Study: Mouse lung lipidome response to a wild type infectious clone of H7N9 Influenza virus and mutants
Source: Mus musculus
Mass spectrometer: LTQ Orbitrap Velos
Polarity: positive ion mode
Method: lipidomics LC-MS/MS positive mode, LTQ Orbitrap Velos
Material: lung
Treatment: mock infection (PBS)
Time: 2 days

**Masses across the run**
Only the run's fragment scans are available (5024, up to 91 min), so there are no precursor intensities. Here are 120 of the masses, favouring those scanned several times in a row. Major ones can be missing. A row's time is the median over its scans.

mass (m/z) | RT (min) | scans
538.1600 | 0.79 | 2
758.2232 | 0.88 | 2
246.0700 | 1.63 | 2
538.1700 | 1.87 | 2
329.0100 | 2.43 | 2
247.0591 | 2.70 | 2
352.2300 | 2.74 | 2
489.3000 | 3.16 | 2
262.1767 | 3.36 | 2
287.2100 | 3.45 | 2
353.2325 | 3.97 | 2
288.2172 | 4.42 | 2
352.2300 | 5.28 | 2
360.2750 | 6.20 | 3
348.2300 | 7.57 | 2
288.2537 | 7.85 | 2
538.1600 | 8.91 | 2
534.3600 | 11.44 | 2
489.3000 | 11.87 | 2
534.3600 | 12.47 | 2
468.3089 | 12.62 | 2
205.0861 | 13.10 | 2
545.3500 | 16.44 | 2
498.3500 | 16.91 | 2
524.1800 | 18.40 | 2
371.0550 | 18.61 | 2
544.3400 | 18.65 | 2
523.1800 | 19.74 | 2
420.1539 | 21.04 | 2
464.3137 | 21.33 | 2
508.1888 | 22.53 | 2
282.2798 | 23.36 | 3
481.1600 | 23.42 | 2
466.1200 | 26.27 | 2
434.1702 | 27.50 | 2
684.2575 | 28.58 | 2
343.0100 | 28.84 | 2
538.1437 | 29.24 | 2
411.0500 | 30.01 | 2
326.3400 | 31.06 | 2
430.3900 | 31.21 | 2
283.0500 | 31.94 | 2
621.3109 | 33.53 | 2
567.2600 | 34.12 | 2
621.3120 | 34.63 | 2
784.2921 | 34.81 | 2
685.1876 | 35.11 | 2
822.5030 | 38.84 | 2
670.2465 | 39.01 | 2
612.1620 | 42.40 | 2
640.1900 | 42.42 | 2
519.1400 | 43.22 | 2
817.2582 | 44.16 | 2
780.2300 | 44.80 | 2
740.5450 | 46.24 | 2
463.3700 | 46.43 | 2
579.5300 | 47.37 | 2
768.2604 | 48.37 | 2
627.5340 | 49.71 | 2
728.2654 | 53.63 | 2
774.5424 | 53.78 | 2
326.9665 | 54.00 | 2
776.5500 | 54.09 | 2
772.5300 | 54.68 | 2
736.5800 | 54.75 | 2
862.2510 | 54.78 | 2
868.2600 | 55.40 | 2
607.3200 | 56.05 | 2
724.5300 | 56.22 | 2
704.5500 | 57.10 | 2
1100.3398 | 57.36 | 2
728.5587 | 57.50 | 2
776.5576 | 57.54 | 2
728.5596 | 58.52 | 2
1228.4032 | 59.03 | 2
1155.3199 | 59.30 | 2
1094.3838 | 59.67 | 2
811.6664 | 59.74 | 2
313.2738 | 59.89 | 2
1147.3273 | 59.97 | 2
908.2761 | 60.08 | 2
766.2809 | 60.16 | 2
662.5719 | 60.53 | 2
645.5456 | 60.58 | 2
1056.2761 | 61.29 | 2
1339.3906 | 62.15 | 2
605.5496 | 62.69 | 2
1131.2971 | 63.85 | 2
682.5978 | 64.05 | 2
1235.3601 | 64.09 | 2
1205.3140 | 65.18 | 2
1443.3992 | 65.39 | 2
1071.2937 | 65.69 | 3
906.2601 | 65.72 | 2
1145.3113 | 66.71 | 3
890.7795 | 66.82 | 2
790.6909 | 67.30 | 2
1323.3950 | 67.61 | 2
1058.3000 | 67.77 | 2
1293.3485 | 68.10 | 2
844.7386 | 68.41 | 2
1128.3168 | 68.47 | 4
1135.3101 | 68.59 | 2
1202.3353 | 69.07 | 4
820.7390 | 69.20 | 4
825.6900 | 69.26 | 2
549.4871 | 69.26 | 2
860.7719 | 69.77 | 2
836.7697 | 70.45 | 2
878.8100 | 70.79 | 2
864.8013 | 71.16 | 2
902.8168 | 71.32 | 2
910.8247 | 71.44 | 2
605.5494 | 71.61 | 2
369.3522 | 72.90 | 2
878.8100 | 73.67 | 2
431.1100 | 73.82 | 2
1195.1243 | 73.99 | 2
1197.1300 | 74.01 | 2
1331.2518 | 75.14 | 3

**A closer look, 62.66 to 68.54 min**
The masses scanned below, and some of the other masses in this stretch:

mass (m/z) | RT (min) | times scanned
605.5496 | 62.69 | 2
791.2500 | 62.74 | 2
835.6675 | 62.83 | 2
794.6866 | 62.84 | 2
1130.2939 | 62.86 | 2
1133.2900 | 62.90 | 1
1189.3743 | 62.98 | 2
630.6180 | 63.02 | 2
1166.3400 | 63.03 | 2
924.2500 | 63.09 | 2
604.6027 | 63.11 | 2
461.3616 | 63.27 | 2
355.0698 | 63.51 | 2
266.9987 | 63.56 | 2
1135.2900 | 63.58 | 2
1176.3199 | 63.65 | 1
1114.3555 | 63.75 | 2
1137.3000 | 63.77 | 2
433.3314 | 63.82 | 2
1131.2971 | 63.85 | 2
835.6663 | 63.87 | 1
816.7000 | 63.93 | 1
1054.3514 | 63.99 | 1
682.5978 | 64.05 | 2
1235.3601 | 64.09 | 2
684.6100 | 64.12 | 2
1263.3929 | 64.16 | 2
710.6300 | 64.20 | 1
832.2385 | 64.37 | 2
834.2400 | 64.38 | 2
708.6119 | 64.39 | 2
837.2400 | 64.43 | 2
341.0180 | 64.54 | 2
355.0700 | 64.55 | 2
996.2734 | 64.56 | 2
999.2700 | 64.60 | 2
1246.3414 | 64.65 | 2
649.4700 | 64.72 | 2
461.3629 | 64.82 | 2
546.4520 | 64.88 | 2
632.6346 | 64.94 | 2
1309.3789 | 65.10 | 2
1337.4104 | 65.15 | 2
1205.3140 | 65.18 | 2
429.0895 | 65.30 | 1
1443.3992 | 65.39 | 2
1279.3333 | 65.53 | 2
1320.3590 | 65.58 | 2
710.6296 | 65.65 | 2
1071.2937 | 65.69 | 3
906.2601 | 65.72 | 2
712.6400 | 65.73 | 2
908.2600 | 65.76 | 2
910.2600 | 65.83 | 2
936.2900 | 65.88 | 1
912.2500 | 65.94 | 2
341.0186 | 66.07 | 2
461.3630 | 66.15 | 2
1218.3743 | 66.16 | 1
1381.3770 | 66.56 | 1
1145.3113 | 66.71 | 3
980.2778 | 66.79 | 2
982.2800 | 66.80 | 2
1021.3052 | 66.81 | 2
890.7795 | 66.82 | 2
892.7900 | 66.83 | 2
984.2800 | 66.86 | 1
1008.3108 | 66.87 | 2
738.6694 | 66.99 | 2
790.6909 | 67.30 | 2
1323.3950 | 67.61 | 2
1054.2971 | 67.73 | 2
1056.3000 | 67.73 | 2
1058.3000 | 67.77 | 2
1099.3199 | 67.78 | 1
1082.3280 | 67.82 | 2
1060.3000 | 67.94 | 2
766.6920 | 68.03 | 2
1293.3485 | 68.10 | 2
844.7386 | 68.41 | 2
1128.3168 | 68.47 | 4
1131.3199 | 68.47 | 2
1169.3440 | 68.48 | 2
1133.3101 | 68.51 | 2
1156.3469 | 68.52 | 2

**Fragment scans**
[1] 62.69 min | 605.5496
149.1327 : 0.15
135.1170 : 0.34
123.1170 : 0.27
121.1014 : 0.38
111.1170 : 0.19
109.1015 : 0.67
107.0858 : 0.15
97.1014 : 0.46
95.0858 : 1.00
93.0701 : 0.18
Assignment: Likely formula C39H74O5 ([M+H-H2O]+, ion C39H73O4+).
Peaks:
- 93.0701 = C7H9+
- 95.0858 = C7H11+
- 97.1014 = C7H13+
- 107.0858 = C8H11+
- 109.1015 = C8H13+
- 111.1170 = C8H15+
- 121.1014 = C9H13+
- 123.1170 = C9H15+
- 135.1170 = C10H15+
- 149.1327 = C11H17+

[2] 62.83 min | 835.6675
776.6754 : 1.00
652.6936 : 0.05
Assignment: The ion is C47H93N2NaO6P+. This scan alone may not settle the call.

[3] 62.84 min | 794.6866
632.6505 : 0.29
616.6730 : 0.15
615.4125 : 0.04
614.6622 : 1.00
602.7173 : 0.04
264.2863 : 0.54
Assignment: Likely formula C48H93NO8 ([M+H-H2O]+, ion C48H92NO7+). Likely class: Sphingolipids. This scan alone may not settle the call.
Peaks:
- 614.6622 = C43H84N+ loss of C5H8O7

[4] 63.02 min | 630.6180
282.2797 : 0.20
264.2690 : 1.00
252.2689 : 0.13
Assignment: ceramide; Cer 18:1;O2/24:1; C42H81NO3; [M+H-H2O]+.
Peaks:
- 252.2689 = C17H34N+
- 264.2690 = C18H34N+
- 282.2797 = C18H36NO+

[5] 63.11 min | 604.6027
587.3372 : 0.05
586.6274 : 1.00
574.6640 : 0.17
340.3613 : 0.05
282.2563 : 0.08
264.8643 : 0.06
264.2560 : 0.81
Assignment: Ion formula probably C40H78NO2+. This scan alone may not settle the call. Much of the strong signal is not assigned to this ion.

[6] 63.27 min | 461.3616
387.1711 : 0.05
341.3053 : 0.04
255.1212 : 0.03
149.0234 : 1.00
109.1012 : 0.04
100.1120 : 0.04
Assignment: Likely formula C29H48O4 ([M+H]+, ion C29H49O4+). Likely class: Benzene and substituted derivatives.
Structure candidates for C29H48O4 [M+H]+, most likely first:
- 1-O-decyl 2-O-undecyl benzene-1,2-dicarboxylate, CCCCCCCCCCCOC(=O)c1ccccc1C(=O)OCCCCCCCCCC (16%)
- 2-henicosoxycarbonylbenzoic acid, CCCCCCCCCCCCCCCCCCCCCOC(=O)c1ccccc1C(=O)O (10%)
- 2-O-heptan-2-yl 1-O-tetradecyl benzene-1,2-dicarboxylate, CCCCCCCCCCCCCCOC(=O)c1ccccc1C(=O)OC(C)CCCCC (3%)
- something else (71%)
Peaks:
- 149.0234 = C8H5O3+
- 341.3053 = C21H41O3+ loss of C8H8O

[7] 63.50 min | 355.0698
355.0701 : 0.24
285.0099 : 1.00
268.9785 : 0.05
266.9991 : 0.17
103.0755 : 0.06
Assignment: Reads as siloxane background ion.

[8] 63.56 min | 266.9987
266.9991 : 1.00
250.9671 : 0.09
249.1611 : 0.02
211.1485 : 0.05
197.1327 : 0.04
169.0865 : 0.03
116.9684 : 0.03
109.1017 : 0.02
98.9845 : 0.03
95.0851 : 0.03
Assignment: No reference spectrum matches. Formula: undetermined.

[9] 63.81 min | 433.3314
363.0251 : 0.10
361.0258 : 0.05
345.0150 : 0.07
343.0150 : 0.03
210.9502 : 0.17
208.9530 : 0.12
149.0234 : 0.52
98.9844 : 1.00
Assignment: Ion formula probably C27H45O4+. Much of the strong signal is not assigned to this ion.

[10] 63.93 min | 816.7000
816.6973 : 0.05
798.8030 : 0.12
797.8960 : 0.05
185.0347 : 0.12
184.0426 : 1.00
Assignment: Ion formula probably C47H96N2O6P+. What was isolated is the M+1 isotope of that ion.

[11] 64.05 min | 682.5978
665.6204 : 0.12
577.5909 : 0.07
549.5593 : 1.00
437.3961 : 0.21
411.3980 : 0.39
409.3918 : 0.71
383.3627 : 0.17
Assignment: The ion is C41H80NO6+. Likely class: Glycerolipids. This scan alone may not settle the call.
Peaks:
- 549.5593 = C37H73O2+ loss of C4H7NO4
- 577.5909 = C39H77O2+ loss of C2H3NO4

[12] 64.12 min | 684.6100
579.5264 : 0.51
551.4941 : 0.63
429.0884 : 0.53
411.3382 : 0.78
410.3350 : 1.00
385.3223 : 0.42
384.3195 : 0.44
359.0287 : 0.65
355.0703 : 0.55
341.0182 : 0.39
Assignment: The ion is C41H82NO6+.

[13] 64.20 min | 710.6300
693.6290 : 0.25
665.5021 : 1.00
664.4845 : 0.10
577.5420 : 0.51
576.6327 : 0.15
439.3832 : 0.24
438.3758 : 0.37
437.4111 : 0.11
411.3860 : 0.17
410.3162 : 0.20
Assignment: Ion formula probably C43H84NO6+.

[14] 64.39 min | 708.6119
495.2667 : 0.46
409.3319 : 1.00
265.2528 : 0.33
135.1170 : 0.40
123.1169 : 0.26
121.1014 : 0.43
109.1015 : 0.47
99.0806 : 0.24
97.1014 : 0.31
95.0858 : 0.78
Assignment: Likely formula C43H78O6 ([M+NH4]+, ion C43H82NO6+). Likely class: Glycerolipids.
Peaks:
- 95.0858 = C7H11+
- 97.1014 = C7H13+
- 99.0806 = C6H11O+
- 109.1015 = C8H13+
- 121.1014 = C9H13+
- 123.1169 = C9H15+
- 135.1170 = C10H15+
- 265.2528 = C18H33O+
- 409.3319 = C25H45O4+

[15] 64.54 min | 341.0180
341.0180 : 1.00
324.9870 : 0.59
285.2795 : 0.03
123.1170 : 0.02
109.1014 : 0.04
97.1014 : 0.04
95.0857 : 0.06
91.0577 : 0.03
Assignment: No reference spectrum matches. Formula candidates: C14H14ClN2O2S2+, score 0.53. If right, neutral C14H13ClN2O2S2, [M+H]+. If C14H14ClN2O2S2+: assigned ions: 324.9870 C13H10ClN2O2S2+, 95.0857 C7H11+.

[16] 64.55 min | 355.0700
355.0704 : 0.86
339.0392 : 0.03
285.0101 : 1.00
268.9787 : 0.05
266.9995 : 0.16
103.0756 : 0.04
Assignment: Reads as siloxane background ion.

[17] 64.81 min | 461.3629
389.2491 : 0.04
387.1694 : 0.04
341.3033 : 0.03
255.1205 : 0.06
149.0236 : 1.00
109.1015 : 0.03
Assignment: Likely formula C29H48O4 ([M+H]+, ion C29H49O4+). Likely class: Benzene and substituted derivatives. This scan alone may not settle the call.
Structure candidates for C29H48O4 [M+H]+, most likely first:
- 1-O-decyl 2-O-undecyl benzene-1,2-dicarboxylate, CCCCCCCCCCCOC(=O)c1ccccc1C(=O)OCCCCCCCCCC (13%)
- 2-henicosoxycarbonylbenzoic acid, CCCCCCCCCCCCCCCCCCCCCOC(=O)c1ccccc1C(=O)O (8%)
- something else (79%)
Peaks:
- 149.0236 = C8H5O3+

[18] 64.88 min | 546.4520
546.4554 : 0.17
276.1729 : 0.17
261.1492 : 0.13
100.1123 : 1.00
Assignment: Ion formula probably C34H60NO4+. This scan alone may not settle the call.
Peaks:
- 100.1123 = C6H14N+
- 261.1492 = C16H21O3+
- 276.1729 = C17H24O3+•
- 546.4554 = precursor

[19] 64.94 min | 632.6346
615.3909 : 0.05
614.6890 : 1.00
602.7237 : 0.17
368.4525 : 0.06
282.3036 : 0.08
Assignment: The ion is C42H82NO2+. This scan alone may not settle the call. Much of the strong signal is not assigned to this ion.

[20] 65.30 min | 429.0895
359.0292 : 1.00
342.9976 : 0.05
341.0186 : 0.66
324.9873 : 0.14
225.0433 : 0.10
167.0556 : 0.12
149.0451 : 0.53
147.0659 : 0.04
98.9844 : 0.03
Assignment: Reads as siloxane background ion.

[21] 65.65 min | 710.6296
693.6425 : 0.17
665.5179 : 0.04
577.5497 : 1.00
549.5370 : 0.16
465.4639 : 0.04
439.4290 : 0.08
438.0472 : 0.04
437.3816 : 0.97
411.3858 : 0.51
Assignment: The ion is C43H84NO6+. This scan alone may not settle the call.

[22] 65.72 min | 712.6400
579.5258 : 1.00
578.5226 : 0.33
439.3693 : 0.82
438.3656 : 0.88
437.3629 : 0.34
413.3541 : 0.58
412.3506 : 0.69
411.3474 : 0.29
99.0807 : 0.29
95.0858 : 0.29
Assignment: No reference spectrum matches. Formula: undetermined. Fragments with one fitting formula: 99.0807 C6H11O+, 95.0858 C7H11+.

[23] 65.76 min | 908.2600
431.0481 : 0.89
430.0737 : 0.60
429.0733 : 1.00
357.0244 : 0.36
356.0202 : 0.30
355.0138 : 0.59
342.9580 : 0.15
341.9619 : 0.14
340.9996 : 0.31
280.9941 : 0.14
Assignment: Reads as siloxane background ion. This scan alone may not settle the call.

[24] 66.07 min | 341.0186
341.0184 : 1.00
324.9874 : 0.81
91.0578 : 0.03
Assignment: Reads as inorganic or metal-containing ion.

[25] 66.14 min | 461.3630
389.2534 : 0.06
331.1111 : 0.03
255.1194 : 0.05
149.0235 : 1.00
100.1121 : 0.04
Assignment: Likely formula C29H48O4 ([M+H]+, ion C29H49O4+). Likely class: Benzene and substituted derivatives.
Structure candidates for C29H48O4 [M+H]+, most likely first:
- 1-O-decyl 2-O-undecyl benzene-1,2-dicarboxylate, CCCCCCCCCCCOC(=O)c1ccccc1C(=O)OCCCCCCCCCC (16%)
- 2-henicosoxycarbonylbenzoic acid, CCCCCCCCCCCCCCCCCCCCCOC(=O)c1ccccc1C(=O)O (10%)
- 2-O-heptan-2-yl 1-O-tetradecyl benzene-1,2-dicarboxylate, CCCCCCCCCCCCCCOC(=O)c1ccccc1C(=O)OC(C)CCCCC (3%)
- something else (71%)
Peaks:
- 149.0235 = C8H5O3+

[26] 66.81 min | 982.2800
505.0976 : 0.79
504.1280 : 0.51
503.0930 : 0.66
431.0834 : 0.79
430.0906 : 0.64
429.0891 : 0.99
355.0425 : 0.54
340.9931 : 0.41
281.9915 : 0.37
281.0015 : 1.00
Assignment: Reads as siloxane background ion. This scan alone may not settle the call.

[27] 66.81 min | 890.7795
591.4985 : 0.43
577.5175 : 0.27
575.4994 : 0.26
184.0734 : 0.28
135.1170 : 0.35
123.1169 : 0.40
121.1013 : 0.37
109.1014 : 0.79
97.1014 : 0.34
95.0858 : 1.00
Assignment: Ion formula probably C55H104NO7+.
Peaks:
- 95.0858 = C7H11+
- 97.1014 = C7H13+
- 109.1014 = C8H13+
- 121.1013 = C9H13+
- 123.1169 = C9H15+
- 135.1170 = C10H15+
- 577.5175 = C37H69O4+
- 591.4985 = C37H67O5+

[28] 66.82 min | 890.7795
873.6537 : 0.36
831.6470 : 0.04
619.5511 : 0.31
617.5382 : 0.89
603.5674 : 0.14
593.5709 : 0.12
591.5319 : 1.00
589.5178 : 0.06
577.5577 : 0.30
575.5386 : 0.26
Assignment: The ion is C55H104NO7+. Likely class: Glycerolipids. This scan alone may not settle the call.
Peaks:
- 575.5386 = C38H71O3+
- 577.5577 = C38H73O3+
- 589.5178 = C38H69O4+
- 619.5511 = C36H75O7+

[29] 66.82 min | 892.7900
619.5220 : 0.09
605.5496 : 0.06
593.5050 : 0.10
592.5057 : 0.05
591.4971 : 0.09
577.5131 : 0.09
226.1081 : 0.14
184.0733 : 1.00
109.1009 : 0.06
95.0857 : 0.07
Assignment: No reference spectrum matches. Formula: undetermined. Fragments with one fitting formula: 109.1009 C8H13+, 95.0857 C7H11+.

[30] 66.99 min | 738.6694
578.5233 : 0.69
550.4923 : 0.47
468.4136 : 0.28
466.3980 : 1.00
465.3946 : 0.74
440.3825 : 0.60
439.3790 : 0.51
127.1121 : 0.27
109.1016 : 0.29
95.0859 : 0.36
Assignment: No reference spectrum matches. Formula: undetermined. Fragments with one fitting formula: 127.1121 C8H15O+, 109.1016 C8H13+, 95.0859 C7H11+.

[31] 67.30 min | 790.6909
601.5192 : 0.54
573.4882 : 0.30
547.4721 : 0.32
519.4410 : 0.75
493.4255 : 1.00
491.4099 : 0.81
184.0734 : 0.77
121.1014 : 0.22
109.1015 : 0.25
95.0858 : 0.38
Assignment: triacylglycerol; TG 46:3; C49H88O6; [M+NH4]+.
Peaks:
- 95.0858 = C7H11+
- 109.1015 = C8H13+
- 121.1014 = C9H13+
- 491.4099 = C31H55O4+
- 493.4255 = C31H57O4+
- 519.4410 = C33H59O4+
- 547.4721 = C35H63O4+
- 573.4882 = C37H65O4+
- 601.5192 = C39H69O4+ loss of C10H23NO2

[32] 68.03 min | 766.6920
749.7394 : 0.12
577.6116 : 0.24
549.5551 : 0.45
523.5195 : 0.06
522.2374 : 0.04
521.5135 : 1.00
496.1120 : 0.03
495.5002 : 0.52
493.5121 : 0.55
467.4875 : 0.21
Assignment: The ion is C47H92NO6+. This scan alone may not settle the call.

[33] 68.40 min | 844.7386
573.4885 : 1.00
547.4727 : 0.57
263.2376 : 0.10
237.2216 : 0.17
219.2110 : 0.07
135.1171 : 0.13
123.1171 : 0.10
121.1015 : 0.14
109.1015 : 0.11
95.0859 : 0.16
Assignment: triacylglycerol; TG 50:4; C53H94O6; [M+NH4]+. Sum composition; the individual chains are not resolved.
Peaks:
- 95.0859 = C7H11+
- 109.1015 = C8H13+
- 121.1015 = C9H13+
- 123.1171 = C9H15+
- 135.1171 = C10H15+
- 219.2110 = C16H27+
- 237.2216 = C16H29O+
- 263.2376 = C18H31O+
- 547.4727 = C35H63O4+
- 573.4885 = C37H65O4+

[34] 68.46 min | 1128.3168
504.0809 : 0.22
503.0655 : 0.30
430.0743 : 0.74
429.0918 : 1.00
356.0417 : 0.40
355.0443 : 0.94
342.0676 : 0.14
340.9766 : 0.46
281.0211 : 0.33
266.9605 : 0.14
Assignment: Reads as siloxane background ion. This scan alone may not settle the call.

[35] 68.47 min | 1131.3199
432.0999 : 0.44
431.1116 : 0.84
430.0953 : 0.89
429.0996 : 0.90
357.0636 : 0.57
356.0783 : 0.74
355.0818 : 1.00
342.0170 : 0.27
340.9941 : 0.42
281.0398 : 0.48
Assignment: Reads as siloxane background ion. This scan alone may not settle the call.

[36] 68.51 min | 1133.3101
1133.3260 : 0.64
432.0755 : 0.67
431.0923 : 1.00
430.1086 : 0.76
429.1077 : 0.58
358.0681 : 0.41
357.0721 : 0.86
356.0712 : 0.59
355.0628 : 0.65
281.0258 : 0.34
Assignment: Reads as siloxane background ion. This scan alone may not settle the call.

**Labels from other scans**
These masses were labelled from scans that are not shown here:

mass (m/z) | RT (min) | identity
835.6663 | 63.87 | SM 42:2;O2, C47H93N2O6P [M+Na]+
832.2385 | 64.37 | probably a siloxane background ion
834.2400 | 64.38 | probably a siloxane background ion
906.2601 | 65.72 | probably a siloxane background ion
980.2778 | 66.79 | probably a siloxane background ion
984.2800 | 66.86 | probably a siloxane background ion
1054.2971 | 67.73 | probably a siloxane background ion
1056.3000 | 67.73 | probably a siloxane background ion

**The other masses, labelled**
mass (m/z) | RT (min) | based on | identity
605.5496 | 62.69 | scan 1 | probably C39H74O5 [M+H-H2O]+
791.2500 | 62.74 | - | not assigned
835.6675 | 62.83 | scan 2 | probably C47H93N2NaO6P+
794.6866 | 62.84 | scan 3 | probably C48H93NO8 [M+H-H2O]+
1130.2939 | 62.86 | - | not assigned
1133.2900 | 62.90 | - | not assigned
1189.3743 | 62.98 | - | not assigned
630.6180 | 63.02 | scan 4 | Cer 18:1;O2/24:1, C42H81NO3 [M+H-H2O]+
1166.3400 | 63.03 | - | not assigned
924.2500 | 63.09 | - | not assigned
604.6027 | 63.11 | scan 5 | tentatively C40H78NO2+ (the spectrum may be mixed)
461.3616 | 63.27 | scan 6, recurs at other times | probably C29H48O4 [M+H]+ (perhaps background, or a peak's tail)
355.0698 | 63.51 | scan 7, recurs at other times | probably a siloxane background ion (perhaps background, or a peak's tail)
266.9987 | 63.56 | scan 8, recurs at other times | not assigned (perhaps background, or a peak's tail)
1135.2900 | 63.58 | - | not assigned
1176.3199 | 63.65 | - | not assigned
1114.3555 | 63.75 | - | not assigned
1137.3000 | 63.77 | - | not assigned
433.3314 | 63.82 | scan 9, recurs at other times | tentatively C27H45O4+ (the spectrum may be mixed) (perhaps background, or a peak's tail)
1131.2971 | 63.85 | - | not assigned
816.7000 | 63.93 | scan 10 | perhaps an isotope peak of C47H96N2O6P+
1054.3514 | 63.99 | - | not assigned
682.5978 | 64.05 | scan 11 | probably C41H80NO6+
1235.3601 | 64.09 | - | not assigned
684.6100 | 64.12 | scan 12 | probably C41H82NO6+
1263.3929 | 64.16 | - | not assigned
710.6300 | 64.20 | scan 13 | tentatively C43H84NO6+
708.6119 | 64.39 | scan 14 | probably C43H78O6 [M+NH4]+
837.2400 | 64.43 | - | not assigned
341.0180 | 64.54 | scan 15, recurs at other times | not assigned (perhaps background, or a peak's tail)
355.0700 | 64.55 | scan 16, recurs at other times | probably a siloxane background ion (perhaps background, or a peak's tail)
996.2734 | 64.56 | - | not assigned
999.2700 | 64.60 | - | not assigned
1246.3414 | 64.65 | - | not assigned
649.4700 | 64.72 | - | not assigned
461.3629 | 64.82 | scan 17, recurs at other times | probably C29H48O4 [M+H]+ (perhaps background, or a peak's tail)
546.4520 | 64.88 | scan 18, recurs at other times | tentatively C34H60NO4+ (perhaps background, or a peak's tail)
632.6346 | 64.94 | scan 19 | probably C42H82NO2+ (the spectrum may be mixed)
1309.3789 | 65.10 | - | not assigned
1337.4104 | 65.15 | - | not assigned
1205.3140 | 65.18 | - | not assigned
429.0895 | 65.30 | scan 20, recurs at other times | probably a siloxane background ion (perhaps background, or a peak's tail)
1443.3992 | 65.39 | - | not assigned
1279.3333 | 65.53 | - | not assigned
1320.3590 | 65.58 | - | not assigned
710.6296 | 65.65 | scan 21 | probably C43H84NO6+
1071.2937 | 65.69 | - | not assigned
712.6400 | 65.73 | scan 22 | not assigned
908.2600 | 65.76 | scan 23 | probably a siloxane background ion
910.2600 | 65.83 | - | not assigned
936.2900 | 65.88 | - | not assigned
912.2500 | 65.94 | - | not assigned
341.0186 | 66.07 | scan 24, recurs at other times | probably an inorganic or metal-containing ion (perhaps background, or a peak's tail)
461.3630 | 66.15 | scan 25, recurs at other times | probably C29H48O4 [M+H]+ (perhaps background, or a peak's tail)
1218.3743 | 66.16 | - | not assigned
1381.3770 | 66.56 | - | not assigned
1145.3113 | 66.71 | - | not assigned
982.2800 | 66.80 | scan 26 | probably a siloxane background ion
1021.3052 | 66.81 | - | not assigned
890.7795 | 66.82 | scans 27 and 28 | tentatively C55H104NO7+
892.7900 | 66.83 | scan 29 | not assigned
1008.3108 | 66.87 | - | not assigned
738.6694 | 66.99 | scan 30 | not assigned
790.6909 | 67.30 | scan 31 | TG 46:3, C49H88O6 [M+NH4]+
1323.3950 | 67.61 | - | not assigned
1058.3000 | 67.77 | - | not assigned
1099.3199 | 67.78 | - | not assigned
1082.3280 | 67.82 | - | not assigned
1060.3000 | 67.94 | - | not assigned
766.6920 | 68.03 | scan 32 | probably C47H92NO6+
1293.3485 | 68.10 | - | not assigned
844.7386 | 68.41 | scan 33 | TG 50:4, C53H94O6 [M+NH4]+
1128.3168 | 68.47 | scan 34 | probably a siloxane background ion
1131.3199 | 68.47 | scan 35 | probably a siloxane background ion
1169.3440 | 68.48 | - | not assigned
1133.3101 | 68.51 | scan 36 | probably a siloxane background ion
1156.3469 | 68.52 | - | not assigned